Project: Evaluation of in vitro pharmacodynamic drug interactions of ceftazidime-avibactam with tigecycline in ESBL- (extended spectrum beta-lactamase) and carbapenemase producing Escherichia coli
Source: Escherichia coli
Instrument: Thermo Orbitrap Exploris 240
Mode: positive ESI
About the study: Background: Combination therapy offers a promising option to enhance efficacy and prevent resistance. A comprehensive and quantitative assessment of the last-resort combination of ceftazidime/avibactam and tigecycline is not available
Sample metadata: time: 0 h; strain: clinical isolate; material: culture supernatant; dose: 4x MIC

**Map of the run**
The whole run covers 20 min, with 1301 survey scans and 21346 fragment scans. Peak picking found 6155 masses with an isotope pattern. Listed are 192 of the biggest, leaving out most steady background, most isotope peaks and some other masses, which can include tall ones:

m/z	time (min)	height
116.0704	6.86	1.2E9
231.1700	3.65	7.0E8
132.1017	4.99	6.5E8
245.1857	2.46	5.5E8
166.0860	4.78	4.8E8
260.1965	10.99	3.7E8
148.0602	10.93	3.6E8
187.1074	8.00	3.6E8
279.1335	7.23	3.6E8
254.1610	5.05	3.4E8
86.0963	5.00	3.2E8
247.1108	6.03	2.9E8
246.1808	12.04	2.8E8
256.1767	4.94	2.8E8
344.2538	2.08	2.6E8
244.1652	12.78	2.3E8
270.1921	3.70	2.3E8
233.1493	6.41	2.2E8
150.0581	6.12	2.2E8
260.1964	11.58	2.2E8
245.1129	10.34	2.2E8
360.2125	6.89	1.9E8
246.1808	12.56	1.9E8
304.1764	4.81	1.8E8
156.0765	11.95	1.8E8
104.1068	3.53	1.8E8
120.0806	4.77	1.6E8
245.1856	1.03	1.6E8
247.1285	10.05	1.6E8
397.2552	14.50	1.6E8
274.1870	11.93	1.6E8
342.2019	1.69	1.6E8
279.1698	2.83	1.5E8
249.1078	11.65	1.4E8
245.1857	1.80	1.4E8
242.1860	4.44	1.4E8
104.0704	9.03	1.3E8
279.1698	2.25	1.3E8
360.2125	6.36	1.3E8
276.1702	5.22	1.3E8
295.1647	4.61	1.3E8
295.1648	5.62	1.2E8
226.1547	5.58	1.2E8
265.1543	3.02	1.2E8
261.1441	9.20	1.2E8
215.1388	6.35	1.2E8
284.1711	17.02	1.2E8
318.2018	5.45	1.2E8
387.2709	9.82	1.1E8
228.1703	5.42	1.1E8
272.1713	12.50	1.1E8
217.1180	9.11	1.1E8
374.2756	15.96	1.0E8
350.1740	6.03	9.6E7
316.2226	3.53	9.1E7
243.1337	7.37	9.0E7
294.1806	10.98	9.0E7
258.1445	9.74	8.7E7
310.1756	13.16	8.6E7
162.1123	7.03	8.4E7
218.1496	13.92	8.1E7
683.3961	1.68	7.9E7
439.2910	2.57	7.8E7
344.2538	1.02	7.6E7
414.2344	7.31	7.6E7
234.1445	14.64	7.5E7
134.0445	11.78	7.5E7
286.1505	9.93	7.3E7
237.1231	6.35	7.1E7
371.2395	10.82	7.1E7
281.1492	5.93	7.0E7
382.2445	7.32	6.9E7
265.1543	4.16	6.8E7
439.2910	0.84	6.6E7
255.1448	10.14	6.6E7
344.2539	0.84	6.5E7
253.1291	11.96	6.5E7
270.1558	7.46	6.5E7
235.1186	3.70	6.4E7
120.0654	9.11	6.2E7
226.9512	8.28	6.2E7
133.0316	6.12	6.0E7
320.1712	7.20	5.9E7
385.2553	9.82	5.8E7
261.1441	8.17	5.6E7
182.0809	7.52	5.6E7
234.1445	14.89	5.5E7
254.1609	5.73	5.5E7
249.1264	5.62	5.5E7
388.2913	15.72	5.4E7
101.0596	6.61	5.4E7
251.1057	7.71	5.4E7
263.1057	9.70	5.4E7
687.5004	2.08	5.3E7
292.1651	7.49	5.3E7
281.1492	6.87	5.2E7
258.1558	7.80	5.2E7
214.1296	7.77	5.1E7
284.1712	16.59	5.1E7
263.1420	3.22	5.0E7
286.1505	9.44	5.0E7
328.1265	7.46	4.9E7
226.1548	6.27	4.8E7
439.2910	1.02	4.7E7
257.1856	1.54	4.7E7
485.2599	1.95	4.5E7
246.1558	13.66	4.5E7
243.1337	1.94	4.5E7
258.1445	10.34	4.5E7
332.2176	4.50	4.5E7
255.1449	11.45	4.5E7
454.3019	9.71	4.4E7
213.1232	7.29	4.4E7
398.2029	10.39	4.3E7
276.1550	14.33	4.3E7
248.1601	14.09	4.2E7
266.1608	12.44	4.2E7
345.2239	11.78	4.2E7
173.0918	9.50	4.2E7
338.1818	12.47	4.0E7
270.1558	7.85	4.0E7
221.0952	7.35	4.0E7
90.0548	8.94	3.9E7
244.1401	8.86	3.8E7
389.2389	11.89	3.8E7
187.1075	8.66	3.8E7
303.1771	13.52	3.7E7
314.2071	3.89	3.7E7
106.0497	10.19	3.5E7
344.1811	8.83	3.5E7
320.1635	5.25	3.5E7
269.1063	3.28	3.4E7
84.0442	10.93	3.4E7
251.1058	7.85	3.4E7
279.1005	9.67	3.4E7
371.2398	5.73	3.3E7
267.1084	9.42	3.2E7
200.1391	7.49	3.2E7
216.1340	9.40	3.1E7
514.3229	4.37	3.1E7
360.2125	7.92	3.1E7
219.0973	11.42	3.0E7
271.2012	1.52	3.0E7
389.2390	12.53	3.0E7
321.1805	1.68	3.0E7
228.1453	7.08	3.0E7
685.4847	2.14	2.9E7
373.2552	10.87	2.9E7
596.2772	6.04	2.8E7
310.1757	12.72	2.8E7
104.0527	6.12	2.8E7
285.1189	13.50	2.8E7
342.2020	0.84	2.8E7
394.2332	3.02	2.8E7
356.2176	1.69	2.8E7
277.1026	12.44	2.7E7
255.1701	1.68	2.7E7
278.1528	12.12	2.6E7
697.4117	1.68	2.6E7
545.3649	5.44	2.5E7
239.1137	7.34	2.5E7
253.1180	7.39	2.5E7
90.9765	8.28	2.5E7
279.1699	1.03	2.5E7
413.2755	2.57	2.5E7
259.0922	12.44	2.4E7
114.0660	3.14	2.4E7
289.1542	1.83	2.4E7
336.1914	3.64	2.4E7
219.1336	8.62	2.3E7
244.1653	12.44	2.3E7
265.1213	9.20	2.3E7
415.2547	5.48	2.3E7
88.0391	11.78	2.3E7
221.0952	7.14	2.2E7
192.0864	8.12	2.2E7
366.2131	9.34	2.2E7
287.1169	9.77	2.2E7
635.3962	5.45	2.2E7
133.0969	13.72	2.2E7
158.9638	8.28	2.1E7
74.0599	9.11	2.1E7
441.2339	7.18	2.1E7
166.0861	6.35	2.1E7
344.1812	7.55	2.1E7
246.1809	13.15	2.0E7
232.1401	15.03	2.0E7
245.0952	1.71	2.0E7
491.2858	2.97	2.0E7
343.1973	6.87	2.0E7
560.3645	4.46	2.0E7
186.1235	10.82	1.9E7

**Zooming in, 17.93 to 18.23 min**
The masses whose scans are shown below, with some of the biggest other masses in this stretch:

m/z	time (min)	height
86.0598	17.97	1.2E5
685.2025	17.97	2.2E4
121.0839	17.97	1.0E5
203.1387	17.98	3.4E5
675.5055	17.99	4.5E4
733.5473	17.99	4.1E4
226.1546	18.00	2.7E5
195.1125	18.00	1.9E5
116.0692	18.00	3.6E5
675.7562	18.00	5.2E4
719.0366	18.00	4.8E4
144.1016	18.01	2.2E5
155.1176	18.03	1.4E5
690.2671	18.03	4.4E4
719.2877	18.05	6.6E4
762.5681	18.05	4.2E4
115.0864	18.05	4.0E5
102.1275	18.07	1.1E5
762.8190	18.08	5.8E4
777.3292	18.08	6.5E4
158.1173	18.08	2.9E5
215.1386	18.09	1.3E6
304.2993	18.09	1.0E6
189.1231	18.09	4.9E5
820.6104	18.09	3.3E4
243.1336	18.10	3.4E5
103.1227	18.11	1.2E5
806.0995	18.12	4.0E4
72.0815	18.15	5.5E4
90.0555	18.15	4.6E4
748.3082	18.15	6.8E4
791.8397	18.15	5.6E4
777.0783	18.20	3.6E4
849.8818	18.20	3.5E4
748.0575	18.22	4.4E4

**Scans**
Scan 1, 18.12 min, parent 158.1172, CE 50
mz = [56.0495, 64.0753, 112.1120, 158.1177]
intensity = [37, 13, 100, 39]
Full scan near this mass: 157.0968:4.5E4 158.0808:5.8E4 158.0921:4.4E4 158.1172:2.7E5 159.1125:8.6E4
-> Likely formula C8H15NO2 ([M+H]+, ion C8H16NO2+). Estimated probability 0.78. Class: Carboxylic acids and derivatives.
Peaks:
  56.0495 = C3H6N+
  112.1120 = C7H14N+ loss of CH2O2
  158.1177 = C8H16NO2+ precursor

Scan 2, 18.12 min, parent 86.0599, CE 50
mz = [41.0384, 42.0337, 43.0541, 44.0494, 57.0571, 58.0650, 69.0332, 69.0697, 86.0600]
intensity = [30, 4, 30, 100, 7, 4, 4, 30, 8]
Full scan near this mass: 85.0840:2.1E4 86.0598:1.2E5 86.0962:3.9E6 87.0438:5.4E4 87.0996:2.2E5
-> Likely formula C4H7NO ([M+H]+, ion C4H8NO+). Estimated probability 0.90. The spectrum may be mixed.
Peaks:
  41.0384 = C3H5+ loss of CH3NO
  43.0541 = C3H7+ loss of HNCO
  44.0494 = C2H6N+ loss of C2H2O
  86.0600 = C4H8NO+ precursor
Structure candidates for C4H7NO [M+H]+, most likely first:
  pyrrolidin-3-one, O=C1CCNC1 0.10
  2-methylazetidin-3-one, CC1NCC1=O 0.03
  something else 0.87

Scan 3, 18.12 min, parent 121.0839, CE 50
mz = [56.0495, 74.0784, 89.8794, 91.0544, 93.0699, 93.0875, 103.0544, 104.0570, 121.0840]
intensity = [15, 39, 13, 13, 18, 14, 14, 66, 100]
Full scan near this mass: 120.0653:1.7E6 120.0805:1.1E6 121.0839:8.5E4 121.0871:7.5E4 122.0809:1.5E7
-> Ion formula C8H10N+; adduct and structure open. What was isolated is the M+1 isotope of that ion. The spectrum may be mixed.

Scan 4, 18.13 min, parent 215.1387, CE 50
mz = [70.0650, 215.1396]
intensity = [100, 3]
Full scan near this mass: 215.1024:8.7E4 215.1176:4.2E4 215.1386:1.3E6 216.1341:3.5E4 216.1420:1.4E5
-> [M+H]+ of C10H18N2O3; probably H-Pro-Val-OH, CC(C)C(NC(=O)C1CCCN1)C(=O)O or a near isomer. Estimated probability 0.77. Class: Carboxylic acids and derivatives.
Peaks:
  70.0650 = C4H8N+
  215.1396 = C10H19N2O3+ precursor

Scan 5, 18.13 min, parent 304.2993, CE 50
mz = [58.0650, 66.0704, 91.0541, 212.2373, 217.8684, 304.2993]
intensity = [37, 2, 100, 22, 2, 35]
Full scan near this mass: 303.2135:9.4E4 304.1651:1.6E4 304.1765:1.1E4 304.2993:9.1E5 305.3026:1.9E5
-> Ion formula C21H38N+; adduct and structure open. Estimated probability 1.00. Class: Benzene and substituted derivatives.
Peaks:
  58.0650 = C3H8N+
  91.0541 = C7H7+
  212.2373 = C14H30N+ loss of C7H8
  304.2993 = C21H38N+ precursor

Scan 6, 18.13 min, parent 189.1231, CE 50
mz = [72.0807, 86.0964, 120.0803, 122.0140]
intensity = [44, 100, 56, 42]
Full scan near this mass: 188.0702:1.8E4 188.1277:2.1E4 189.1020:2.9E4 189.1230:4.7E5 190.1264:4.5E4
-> Likely formula C8H16N2O3 ([M+H]+, ion C8H17N2O3+). Estimated probability 0.95. Class: Carboxylic acids and derivatives.
Peaks:
  72.0807 = C4H10N+
  86.0964 = C5H12N+

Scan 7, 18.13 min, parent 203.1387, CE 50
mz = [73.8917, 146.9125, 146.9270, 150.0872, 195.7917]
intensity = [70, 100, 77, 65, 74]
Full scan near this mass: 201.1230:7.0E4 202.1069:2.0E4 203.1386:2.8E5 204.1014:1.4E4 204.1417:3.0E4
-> Ion formula C9H19N2O3+; adduct and structure open. A better scan would help confirm this. Much of the strong signal is not assigned to this ion.

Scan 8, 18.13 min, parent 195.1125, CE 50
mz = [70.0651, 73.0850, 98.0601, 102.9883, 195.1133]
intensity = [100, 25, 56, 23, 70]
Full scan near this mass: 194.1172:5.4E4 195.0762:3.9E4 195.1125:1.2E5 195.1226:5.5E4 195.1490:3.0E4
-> Ion formula C10H15N2O2+; adduct and structure open. Estimated probability 0.99.
Peaks:
  70.0651 = C4H8N+
  98.0601 = C5H8NO+ loss of C5H7NO
  195.1133 = C10H15N2O2+ precursor

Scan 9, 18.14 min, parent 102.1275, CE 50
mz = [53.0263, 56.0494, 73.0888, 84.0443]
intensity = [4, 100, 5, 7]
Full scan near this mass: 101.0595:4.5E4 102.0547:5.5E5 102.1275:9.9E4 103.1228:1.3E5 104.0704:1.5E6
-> Ion formula C6H16N+; adduct and structure open. The spectrum may be mixed.

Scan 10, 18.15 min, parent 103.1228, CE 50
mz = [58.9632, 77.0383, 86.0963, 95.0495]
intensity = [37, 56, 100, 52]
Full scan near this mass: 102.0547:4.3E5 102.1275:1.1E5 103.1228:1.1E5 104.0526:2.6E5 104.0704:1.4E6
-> Likely formula C5H14N2 ([M+H]+, ion C5H15N2+).

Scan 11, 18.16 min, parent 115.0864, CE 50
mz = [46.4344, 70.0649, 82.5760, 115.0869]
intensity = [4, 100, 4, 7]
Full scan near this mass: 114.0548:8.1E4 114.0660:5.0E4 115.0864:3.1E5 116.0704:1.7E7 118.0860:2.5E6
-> Ion formula C5H11N2O+; adduct and structure open. Estimated probability 0.98. Class: Carboxylic acids and derivatives. A better scan would help confirm this.
Peaks:
  70.0649 = C4H8N+ loss of CH3NO
  115.0869 = C5H11N2O+ precursor

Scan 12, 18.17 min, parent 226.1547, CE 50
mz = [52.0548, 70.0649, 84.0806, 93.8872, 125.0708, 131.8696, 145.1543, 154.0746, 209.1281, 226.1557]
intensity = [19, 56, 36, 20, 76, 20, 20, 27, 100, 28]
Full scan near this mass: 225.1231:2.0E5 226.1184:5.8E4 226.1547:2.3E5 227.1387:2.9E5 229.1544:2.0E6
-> Likely formula C11H19N3O2 ([M+H]+, ion C11H20N3O2+). Estimated probability 0.80. Class: Carboxylic acids and derivatives.
Peaks:
  70.0649 = C4H8N+
  84.0806 = C5H10N+
  125.0708 = C6H9N2O+
  209.1281 = C11H17N2O2+ loss of NH3
  226.1557 = C11H20N3O2+ precursor

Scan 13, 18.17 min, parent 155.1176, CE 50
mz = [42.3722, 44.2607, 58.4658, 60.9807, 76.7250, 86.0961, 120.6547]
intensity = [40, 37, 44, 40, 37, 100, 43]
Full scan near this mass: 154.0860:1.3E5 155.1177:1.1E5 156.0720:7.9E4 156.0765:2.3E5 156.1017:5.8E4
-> Ion formula C8H15N2O+; adduct and structure open. A better scan would help confirm this. Much of the strong signal is not assigned to this ion.

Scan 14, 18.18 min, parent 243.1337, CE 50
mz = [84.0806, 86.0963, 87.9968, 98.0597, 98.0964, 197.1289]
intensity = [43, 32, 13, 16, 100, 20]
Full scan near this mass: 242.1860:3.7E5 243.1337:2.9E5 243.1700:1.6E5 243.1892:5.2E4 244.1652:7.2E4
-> Ion formula probably C11H19N2O4+. Estimated probability 0.88.
Peaks:
  84.0806 = C5H10N+
  86.0963 = C5H12N+
  98.0597 = C5H8NO+
  98.0964 = C6H12N+
  197.1289 = C10H17N2O2+ loss of CH2O2

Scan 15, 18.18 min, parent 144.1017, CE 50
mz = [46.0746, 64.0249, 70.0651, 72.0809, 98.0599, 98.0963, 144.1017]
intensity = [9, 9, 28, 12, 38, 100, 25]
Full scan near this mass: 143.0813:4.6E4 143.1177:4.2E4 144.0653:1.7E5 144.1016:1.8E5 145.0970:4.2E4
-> Ion formula C7H14NO2+; adduct and structure open. Estimated probability 1.00.
Peaks:
  70.0651 = C4H8N+ loss of C3H6O2
  72.0809 = C4H10N+ loss of C3H4O2
  98.0599 = C5H8NO+ loss of C2H6O
  98.0963 = C6H12N+ loss of CH2O2
  144.1017 = C7H14NO2+ precursor

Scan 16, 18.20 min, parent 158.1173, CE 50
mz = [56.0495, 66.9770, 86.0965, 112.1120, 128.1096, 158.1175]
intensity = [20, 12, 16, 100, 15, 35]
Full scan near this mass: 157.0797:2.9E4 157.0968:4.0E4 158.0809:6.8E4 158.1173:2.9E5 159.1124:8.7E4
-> Likely formula C8H15NO2 ([M+H]+, ion C8H16NO2+). Estimated probability 0.78. Class: Carboxylic acids and derivatives.
Peaks:
  56.0495 = C3H6N+
  86.0965 = C5H12N+ loss of C3H4O2
  112.1120 = C7H14N+ loss of CH2O2
  158.1175 = C8H16NO2+ precursor

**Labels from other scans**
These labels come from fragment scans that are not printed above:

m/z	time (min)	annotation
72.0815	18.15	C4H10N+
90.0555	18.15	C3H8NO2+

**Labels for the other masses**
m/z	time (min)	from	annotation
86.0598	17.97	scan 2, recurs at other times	probably C4H7NO [M+H]+ (the spectrum may be mixed) (perhaps background, or a peak's tail)
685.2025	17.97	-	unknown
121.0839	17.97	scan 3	perhaps an isotope peak of C8H10N+
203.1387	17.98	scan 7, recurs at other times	probably C9H19N2O3+ (the spectrum may be mixed) (perhaps background, or a peak's tail)
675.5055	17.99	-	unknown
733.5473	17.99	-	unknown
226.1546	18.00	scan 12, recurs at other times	probably C11H19N3O2 [M+H]+ (perhaps background, or a peak's tail)
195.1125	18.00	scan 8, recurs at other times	C10H15N2O2+ (perhaps background, or a peak's tail)
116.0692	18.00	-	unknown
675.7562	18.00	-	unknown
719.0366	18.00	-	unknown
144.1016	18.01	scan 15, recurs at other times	C7H14NO2+ (perhaps background, or a peak's tail)
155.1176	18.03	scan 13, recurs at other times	probably C8H15N2O+ (the spectrum may be mixed) (perhaps background, or a peak's tail)
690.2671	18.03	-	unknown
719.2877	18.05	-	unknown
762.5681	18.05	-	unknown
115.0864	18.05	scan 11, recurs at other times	probably C5H11N2O+ (perhaps background, or a peak's tail)
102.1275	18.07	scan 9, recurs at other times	probably C6H16N+ (the spectrum may be mixed) (perhaps background, or a peak's tail)
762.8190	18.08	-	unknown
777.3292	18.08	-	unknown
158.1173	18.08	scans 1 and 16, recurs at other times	probably C8H15NO2 [M+H]+ (perhaps background, or a peak's tail)
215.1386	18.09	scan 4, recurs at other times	likely H-Pro-Val-OH or an isomer, C10H18N2O3 [M+H]+ (perhaps background, or a peak's tail)
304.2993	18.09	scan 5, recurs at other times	C21H38N+ (perhaps background, or a peak's tail)
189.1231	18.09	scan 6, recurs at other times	probably C8H16N2O3 [M+H]+ (perhaps background, or a peak's tail)
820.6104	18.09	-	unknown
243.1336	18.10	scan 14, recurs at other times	tentatively C11H19N2O4+ (perhaps background, or a peak's tail)
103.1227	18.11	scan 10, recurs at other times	probably C5H14N2 [M+H]+ (perhaps background, or a peak's tail)
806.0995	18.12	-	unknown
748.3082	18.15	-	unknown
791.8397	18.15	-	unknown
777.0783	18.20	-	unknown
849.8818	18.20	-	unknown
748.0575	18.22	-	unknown